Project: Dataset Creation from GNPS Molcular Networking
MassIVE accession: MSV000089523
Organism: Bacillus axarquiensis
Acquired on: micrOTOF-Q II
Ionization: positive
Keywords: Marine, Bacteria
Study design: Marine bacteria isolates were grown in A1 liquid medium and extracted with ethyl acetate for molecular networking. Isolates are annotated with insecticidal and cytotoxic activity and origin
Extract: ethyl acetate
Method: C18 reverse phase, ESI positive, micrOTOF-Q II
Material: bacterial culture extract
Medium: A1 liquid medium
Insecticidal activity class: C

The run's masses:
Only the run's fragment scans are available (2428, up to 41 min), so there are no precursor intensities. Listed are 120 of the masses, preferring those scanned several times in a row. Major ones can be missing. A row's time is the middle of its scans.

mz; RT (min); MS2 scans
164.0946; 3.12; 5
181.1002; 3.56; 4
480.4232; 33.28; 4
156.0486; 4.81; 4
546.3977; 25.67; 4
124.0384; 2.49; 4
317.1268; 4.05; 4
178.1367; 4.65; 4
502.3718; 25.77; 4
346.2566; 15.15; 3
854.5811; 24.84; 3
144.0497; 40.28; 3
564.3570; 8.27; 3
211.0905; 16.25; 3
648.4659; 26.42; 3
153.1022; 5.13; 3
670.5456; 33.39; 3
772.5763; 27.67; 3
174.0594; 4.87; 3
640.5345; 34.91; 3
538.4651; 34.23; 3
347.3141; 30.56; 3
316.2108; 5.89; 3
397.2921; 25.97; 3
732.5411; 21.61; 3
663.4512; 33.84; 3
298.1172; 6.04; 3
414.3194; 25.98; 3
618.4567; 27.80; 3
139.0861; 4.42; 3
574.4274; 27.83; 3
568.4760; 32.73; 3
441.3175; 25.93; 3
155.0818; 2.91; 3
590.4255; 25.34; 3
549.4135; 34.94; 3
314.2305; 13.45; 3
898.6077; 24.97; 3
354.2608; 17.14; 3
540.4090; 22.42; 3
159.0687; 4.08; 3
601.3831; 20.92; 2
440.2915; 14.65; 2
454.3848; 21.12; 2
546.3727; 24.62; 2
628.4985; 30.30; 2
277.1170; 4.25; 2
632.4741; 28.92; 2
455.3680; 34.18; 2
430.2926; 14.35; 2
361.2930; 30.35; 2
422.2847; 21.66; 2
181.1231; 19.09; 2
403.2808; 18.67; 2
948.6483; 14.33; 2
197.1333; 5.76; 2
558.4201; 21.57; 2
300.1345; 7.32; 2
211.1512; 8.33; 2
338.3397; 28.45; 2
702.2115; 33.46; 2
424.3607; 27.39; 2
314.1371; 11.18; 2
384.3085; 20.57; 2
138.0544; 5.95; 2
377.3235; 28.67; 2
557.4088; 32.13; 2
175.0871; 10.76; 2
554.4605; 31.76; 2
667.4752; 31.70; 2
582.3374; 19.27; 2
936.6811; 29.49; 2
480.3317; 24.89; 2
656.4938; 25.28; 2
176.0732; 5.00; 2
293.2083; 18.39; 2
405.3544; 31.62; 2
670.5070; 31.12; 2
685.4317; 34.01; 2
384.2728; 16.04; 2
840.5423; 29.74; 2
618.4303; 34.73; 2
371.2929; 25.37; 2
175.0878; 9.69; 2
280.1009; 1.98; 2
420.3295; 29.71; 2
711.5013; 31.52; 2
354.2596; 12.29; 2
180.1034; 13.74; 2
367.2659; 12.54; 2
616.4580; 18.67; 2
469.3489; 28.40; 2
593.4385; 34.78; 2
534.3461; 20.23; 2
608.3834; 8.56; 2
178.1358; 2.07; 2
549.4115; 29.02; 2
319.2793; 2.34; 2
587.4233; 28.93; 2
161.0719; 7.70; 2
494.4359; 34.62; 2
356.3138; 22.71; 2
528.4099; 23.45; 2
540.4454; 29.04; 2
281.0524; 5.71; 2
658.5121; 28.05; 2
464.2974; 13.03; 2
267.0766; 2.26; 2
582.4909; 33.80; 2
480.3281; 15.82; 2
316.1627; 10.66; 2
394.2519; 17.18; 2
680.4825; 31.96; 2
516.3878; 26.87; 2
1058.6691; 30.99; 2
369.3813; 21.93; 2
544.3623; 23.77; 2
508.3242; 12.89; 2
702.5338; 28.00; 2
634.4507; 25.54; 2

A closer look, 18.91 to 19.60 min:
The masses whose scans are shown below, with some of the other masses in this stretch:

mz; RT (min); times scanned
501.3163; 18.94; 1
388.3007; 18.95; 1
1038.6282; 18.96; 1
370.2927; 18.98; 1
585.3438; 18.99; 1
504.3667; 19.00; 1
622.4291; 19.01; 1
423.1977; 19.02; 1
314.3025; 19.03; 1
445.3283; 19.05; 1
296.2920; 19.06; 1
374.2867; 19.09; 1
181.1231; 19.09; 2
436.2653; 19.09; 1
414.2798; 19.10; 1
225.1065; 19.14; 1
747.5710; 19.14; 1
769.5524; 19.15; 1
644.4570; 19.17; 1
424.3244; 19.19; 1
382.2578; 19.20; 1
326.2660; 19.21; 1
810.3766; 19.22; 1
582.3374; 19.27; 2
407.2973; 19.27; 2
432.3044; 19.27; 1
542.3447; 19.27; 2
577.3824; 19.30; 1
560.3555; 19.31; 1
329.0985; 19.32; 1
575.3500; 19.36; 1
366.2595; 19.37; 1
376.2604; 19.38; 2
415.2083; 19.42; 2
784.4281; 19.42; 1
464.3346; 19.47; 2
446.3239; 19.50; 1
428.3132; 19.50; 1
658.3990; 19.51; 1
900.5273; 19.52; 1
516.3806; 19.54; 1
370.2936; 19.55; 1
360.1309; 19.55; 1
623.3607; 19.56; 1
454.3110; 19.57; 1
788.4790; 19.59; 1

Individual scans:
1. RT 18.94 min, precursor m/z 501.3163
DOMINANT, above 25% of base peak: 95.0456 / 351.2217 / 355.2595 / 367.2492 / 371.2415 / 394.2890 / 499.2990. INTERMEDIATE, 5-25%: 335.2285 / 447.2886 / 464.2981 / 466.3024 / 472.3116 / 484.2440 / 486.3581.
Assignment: Precursor loses 3 H2O to 447.2886, C6H10O4 to 355.2595. Formula: undetermined. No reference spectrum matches.

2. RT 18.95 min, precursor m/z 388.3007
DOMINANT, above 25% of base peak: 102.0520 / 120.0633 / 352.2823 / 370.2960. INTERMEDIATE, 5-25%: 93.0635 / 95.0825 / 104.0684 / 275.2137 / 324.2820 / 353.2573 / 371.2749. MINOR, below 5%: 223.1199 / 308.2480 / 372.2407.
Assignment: Tentative composition C21H42NO5+. (p = 0.58).
Peak assignments: 104.0684: C4H10NO2+; 120.0633: C4H10NO3+; 352.2823: C21H38NO3+ (2 H2O lost); 370.2960: C21H40NO4+ (H2O lost); 371.2749: C21H39O5+ (NH3 lost)

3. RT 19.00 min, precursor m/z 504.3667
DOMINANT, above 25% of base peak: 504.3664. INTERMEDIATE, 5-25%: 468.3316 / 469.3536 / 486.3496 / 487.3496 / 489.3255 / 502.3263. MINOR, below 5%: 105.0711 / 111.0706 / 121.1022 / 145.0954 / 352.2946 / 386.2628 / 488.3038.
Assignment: Ion formula C30H50NO5+; adduct and structure open. This scan alone may not settle the call.

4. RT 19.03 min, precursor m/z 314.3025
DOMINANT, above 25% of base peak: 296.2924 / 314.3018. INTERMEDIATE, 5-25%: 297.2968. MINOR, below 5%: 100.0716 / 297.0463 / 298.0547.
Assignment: C19H40NO2+; most likely C19H39NO2 as [M+H]+. No structure assigned. This scan alone may not settle the call. (p = 0.72).
Peak assignments: 296.2924: C19H38NO+ (H2O lost); 314.3018: C19H40NO2+ precursor

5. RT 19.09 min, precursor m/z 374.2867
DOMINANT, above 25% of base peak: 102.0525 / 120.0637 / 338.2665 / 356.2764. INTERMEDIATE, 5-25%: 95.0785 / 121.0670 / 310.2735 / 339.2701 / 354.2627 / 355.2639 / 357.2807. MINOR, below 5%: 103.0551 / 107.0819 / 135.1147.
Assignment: C20H40NO5+; most likely C20H39NO5 as [M+H]+. No structure assigned. (p = 0.95). Likely class: Carboxylic acids and derivatives.
Peak assignments: 120.0637: C4H10NO3+; 310.2735: C19H36NO2+ (CH2O2 + H2O lost); 338.2665: C20H36NO3+ (2 H2O lost); 356.2764: C20H38NO4+ (H2O lost)

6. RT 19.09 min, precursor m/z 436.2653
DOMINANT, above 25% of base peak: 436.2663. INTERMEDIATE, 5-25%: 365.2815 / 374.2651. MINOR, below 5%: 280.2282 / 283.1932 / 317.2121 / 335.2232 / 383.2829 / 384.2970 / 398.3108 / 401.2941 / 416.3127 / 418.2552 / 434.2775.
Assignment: Precursor loses H2O to 418.2552. Formula: undetermined. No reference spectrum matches.

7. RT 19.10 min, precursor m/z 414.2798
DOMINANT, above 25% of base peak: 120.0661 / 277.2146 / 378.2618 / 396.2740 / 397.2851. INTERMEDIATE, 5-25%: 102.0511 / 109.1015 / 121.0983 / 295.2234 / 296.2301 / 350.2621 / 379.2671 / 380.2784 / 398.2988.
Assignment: Precursor loses 2 H2O to 378.2618, CH2O2 + H2O to 350.2621. Low-mass fragments fit 109.1015 C8H13+. Formula: undetermined. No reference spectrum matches.

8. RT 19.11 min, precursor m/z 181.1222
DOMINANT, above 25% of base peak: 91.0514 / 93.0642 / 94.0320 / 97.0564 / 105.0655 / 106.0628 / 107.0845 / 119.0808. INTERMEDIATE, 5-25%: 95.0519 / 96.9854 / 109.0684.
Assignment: Tentatively Dihydroactinidiolide, CC1(C)CCCC2(C)OC(=O)C=C12 (C11H16O2, [M+H]+). Much of the strong signal is not assigned to this ion.

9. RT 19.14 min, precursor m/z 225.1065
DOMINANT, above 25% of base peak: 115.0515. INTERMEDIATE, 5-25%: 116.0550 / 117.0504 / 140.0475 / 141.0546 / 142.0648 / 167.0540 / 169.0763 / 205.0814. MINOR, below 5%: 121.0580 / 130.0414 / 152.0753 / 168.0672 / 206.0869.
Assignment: Formula candidates: C7H17N2O6+, score 0.09. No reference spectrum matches.

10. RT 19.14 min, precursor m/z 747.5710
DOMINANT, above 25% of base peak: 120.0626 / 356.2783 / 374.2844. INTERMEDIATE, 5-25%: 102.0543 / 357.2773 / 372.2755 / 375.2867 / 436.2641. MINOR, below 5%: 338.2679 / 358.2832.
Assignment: Appears at about the same time as scan 5, and together they fit one molecule, C20H39NO5, as [M+H]+ there and [2M+H]+ here. The ion is then C40H79N2O10+.
Peak assignments: 102.0543: C4H8NO2+; 338.2679: C20H36NO3+; 356.2783: C20H38NO4+; 357.2773: C24H37O2+

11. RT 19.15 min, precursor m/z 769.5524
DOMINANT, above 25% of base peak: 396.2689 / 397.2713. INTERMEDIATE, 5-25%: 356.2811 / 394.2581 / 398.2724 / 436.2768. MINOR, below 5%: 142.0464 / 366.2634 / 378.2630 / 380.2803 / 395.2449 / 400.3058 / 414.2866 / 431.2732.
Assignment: Appears at about the same time as scan 5, and together they fit one molecule, C20H39NO5, as [M+H]+ there and [2M+Na]+ here. The ion is then C40H78N2NaO10+.

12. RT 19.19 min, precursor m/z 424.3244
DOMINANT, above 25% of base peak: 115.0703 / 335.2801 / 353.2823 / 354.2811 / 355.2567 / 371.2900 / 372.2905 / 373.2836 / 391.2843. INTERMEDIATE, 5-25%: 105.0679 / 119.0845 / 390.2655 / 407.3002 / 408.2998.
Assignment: Precursor loses NH3 to 407.3002. Formula: undetermined. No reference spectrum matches.

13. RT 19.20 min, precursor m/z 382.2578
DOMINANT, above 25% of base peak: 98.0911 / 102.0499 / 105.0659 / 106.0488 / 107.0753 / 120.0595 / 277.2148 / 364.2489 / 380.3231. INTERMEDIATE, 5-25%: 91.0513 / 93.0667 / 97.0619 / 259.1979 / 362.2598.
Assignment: Tentative composition C21H36NO5+. Much of the strong signal is not assigned to this ion.

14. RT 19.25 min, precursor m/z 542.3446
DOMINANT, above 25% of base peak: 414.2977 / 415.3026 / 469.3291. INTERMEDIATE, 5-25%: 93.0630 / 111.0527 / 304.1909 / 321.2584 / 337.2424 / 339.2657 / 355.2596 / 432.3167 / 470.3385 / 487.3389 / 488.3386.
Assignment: Tentative composition C32H48NO6+. (p = 0.58).
Peak assignments: 304.1909: C18H26NO3+; 339.2657: C24H35O+; 355.2596: C24H35O2+; 414.2977: C26H40NO3+; 469.3291: C30H45O4+ (C2H3NO2 lost); 487.3389: C30H47O5+ (C2HNO lost); 488.3386: C29H46NO5+ (C3H2O lost)

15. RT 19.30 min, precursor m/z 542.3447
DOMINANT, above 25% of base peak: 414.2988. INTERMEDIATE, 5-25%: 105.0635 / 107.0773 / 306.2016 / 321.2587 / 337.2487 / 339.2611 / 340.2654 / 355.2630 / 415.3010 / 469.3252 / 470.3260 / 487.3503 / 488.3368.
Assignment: Tentative composition C32H48NO6+. (p = 0.58).
Peak assignments: 337.2487: C24H33O+; 340.2654: C23H34NO+; 355.2630: C24H35O2+; 414.2988: C26H40NO3+; 469.3252: C30H45O4+ (C2H3NO2 lost); 470.3260: C29H44NO4+ (C3H4O2 lost); 488.3368: C29H46NO5+ (C3H2O lost)

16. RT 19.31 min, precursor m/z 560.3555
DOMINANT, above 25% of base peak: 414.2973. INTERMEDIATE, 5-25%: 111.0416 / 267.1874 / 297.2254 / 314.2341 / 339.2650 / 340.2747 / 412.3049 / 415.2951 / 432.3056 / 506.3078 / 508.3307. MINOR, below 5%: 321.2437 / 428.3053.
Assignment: Formula C31H44F3N5O ([M+H]+), rings plus double bonds: 11. No structure assigned.
Peak assignments: 111.0416: C4H6F3+; 297.2254: C13H28F3N4+; 339.2650: C24H35O+; 412.3049: C24H38N5O+; 506.3078: C27H39F3N5O+ (C4H6 lost)

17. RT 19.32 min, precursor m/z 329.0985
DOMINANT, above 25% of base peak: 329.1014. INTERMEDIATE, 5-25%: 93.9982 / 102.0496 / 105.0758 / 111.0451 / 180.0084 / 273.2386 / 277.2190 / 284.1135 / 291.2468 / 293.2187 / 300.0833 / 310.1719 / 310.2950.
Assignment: Low-mass fragments fit 111.0451 C6H7O2+. Formula: undetermined. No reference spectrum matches.

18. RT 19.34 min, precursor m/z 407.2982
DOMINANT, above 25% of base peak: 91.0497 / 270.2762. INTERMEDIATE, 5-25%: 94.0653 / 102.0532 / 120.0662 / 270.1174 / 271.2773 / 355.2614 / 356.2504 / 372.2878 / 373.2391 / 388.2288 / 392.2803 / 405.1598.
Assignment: Low-mass fragments fit 102.0532 C4H8NO2+, 94.0653 C6H8N+. Formula candidates: C22H39N4O3+, score 0.10. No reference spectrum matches.

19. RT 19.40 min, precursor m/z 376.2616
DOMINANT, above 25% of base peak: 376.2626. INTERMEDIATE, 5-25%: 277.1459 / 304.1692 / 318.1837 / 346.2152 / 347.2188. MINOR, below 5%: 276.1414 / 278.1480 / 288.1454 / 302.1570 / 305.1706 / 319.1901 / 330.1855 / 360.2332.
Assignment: Formula candidates: C26H34NO+, score 0.80. Top candidate: [M+H]+ of C26H33NO. Assuming C26H34NO+: assigned ions: 360.2332 C25H30NO+, 346.2152 C24H28NO+, 318.1837 C22H24NO+, 304.1692 C21H22NO+. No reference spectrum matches.

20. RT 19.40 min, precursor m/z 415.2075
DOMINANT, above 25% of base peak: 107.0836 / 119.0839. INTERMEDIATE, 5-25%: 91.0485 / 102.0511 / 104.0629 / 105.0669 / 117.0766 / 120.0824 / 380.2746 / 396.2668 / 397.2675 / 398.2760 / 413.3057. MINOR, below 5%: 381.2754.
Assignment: Formula: undetermined. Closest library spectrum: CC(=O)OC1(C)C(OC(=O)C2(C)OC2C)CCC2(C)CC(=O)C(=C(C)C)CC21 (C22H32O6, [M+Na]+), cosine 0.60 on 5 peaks; too weak to name it.

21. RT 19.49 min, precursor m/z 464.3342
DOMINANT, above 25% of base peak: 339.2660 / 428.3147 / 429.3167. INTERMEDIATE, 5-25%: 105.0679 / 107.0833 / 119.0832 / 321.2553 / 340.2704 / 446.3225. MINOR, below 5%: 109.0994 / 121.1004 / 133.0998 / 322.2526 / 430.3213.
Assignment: [M+H]+ of C27H45NO5; probably CC(CCC(=O)NCCC(=O)O)C1CCC2C3CCC4CC(O)CCC4(C)C3CC(O)C12C or a near isomer. (p = 0.73).
Peak assignments: 105.0679: C8H9+; 107.0833: C8H11+; 119.0832: C9H11+; 321.2553: C24H33+; 339.2660: C24H35O+; 428.3147: C27H42NO3+ (2 H2O lost); 446.3225: C27H44NO4+ (H2O lost)

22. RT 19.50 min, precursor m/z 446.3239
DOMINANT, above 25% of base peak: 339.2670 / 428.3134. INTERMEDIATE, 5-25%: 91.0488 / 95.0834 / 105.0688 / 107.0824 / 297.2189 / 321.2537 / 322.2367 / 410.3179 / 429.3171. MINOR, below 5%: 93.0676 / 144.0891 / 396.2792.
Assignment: Elutes with scan 21, and together they fit one molecule, C27H45NO5, as [M+H]+ there and [M+H-H2O]+ here. That would make the ion C27H44NO4+.
Peak assignments: 93.0676: C7H9+; 95.0834: C7H11+; 105.0688: C8H9+; 297.2189: C21H29O+; 321.2537: C24H33+; 322.2367: C19H32NO3+; 339.2670: C24H35O+; 428.3134: C27H42NO3+ (H2O lost)

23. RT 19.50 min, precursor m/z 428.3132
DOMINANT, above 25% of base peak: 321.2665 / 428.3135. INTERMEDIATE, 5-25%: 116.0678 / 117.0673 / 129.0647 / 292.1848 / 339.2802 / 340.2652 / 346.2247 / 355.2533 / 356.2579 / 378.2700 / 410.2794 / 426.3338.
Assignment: Tentative composition C27H42NO3+. Another ion of the same compound would help confirm this.

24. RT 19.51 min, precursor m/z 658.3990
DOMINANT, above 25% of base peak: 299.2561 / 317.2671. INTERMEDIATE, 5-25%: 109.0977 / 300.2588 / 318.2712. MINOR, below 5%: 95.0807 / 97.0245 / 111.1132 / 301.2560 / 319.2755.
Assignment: Tentative composition C30H60NO14+.
Peak assignments: 299.2561: C18H35O3+; 317.2671: C18H37O4+

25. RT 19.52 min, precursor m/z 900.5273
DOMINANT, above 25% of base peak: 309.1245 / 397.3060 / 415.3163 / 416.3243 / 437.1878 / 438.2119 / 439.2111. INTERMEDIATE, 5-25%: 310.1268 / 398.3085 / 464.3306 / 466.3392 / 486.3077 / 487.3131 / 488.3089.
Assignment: Tentative composition C46H78NO16+. (p = 0.67).
Peak assignments: 309.1245: C23H17O+; 397.3060: C27H41O2+; 415.3163: C27H43O3+; 438.2119: C22H32NO8+; 466.3392: C23H48NO8+

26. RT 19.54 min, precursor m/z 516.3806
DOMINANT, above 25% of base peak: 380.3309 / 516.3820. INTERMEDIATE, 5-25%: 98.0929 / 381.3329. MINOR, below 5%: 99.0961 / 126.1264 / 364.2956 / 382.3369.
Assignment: Tentative composition C35H50NO2+. (p = 0.86).
Peak assignments: 380.3309: C27H42N+; 516.3820: C35H50NO2+ precursor
Ranked candidates for C35H49NO2 [M+H]+: CC1CCC2C(C)C3C(CC4C5CC=C6CC(OC(=O)Cc7ccccc7)CCC6(C)C5CCC43C)N2C1 (in silico): 0.08; CC1CCC2C(C)C3CCC4C(CC5C4CC=C4CC(OC(=O)Cc6ccccc6)CCC45C)C3CN2C1 (in silico): 0.06; something else: 0.86

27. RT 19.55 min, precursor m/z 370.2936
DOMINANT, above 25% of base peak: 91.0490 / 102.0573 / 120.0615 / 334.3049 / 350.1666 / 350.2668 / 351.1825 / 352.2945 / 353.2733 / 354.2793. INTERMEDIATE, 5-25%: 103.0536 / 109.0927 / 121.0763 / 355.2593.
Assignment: Tentative composition C21H40NO4+. This scan alone may not settle the call. Much of the strong signal is not assigned to this ion.

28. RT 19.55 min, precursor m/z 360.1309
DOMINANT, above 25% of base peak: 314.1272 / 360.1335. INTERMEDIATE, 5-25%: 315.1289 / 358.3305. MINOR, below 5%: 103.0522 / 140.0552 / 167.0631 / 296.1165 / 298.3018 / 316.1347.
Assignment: Precursor loses CH2O2 to 314.1272. Formula candidates: C16H21F3N3OS+, score 0.21. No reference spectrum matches.

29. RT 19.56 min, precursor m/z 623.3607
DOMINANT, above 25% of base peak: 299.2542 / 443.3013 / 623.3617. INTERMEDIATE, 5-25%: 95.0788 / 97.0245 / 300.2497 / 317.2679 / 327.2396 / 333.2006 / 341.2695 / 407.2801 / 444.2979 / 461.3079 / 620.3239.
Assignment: Precursor loses C6H12O6 to 443.3013, C12H20O10 to 299.2542. Formula: undetermined. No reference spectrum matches.

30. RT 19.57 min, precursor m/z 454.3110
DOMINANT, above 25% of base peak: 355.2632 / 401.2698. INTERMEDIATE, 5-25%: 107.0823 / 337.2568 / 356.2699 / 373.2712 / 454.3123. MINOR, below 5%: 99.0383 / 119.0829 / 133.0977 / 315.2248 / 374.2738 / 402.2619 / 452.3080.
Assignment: C25H44NO6+; most likely C25H40O6 as [M+NH4]+. No structure assigned. (p = 0.94). Likely class: Steroids and steroid derivatives.
Peak assignments: 337.2568: C17H37O6+; 355.2632: C24H35O2+; 373.2712: C24H37O3+; 401.2698: C25H37O4+ (2 H2O + NH3 lost); 454.3123: C25H44NO6+ precursor
Ranked candidates for C25H40O6 [M+NH4]+: CC(CCC(=O)O)C1CCC2C3C(O)CC4CC(OC=O)CCC4(C)C3CC(O)C12C (in silico): 0.08; CC(CC(C(=O)O)C(=O)O)C1CCC2C3CCC4CC(O)CCC4(C)C3CC(O)C12C: 0.06; something else: 0.86

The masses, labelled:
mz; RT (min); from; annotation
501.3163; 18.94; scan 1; unlabelled
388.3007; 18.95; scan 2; tentatively C21H42NO5+
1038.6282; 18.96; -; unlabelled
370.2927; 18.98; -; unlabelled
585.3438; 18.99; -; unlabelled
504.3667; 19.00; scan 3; probably C30H50NO5+
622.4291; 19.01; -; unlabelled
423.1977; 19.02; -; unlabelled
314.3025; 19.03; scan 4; probably C19H39NO2 [M+H]+
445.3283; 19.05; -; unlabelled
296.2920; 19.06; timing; probably [M+H-H2O]+ of the molecule that gives 314.3025 (C19H39NO2)
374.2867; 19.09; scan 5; probably C20H39NO5 [M+H]+
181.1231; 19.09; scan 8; tentatively Dihydroactinidiolide, C11H16O2 [M+H]+ (the spectrum may be mixed)
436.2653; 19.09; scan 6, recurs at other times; unlabelled (perhaps background, or a peak's tail)
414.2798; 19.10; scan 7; unlabelled
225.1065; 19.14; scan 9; unlabelled
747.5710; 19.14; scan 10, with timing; probably [2M+H]+ of the molecule that gives 374.2867 (C20H39NO5)
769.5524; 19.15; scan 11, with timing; probably [2M+Na]+ of the molecule that gives 374.2867 (C20H39NO5)
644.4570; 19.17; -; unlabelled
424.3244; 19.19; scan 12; unlabelled
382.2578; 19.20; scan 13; tentatively C21H36NO5+ (the spectrum may be mixed)
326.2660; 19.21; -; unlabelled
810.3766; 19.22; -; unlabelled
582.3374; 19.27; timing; probably [M+Na]+ of the molecule that gives 560.3555 (C31H44F3N5O)
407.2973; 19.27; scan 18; unlabelled
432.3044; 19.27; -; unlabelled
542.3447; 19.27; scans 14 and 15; tentatively C32H48NO6+
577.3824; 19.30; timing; probably [M+NH4]+ of the molecule that gives 560.3555 (C31H44F3N5O)
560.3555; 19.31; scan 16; probably C31H44F3N5O [M+H]+
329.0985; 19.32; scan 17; unlabelled
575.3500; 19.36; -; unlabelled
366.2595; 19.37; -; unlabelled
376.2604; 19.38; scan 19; unlabelled
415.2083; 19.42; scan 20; unlabelled
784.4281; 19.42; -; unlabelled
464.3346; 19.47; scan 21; likely CC(CCC(=O)NCCC(=O)O)C1CCC2C3CCC4CC(O)CCC4(C)C3CC(O)C12C or an isomer, C27H45NO5 [M+H]+
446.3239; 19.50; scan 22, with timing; probably [M+H-H2O]+ of the molecule that gives 464.3346 (C27H45NO5)
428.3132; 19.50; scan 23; tentatively C27H42NO3+
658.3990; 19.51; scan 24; tentatively C30H60NO14+
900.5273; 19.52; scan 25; tentatively C46H78NO16+
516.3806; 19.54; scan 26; tentatively C35H50NO2+
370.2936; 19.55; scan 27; tentatively C21H40NO4+ (the spectrum may be mixed)
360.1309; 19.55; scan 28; unlabelled
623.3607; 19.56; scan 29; unlabelled
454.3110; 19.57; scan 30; probably C25H40O6 [M+NH4]+
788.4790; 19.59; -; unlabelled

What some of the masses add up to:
- At 19.03 min, 2 masses probably come from one molecule, C19H39NO2: 314.3025 [M+H]+ and 296.2920 [M+H-H2O]+.
- At 19.09 min, 3 masses probably come from one molecule, C20H39NO5: 374.2867 [M+H]+, 747.5710 [2M+H]+ and 769.5524 [2M+Na]+.
- At 19.31 min, 3 masses probably come from one molecule, C31H44F3N5O: 560.3555 [M+H]+, 582.3374 [M+Na]+ and 577.3824 [M+NH4]+.
- At 19.47 min, 2 masses probably come from one molecule, likely CC(CCC(=O)NCCC(=O)O)C1CCC2C3CCC4CC(O)CCC4(C)C3CC(O)C12C or an isomer (C27H45NO5): 464.3346 [M+H]+ and 446.3239 [M+H-H2O]+.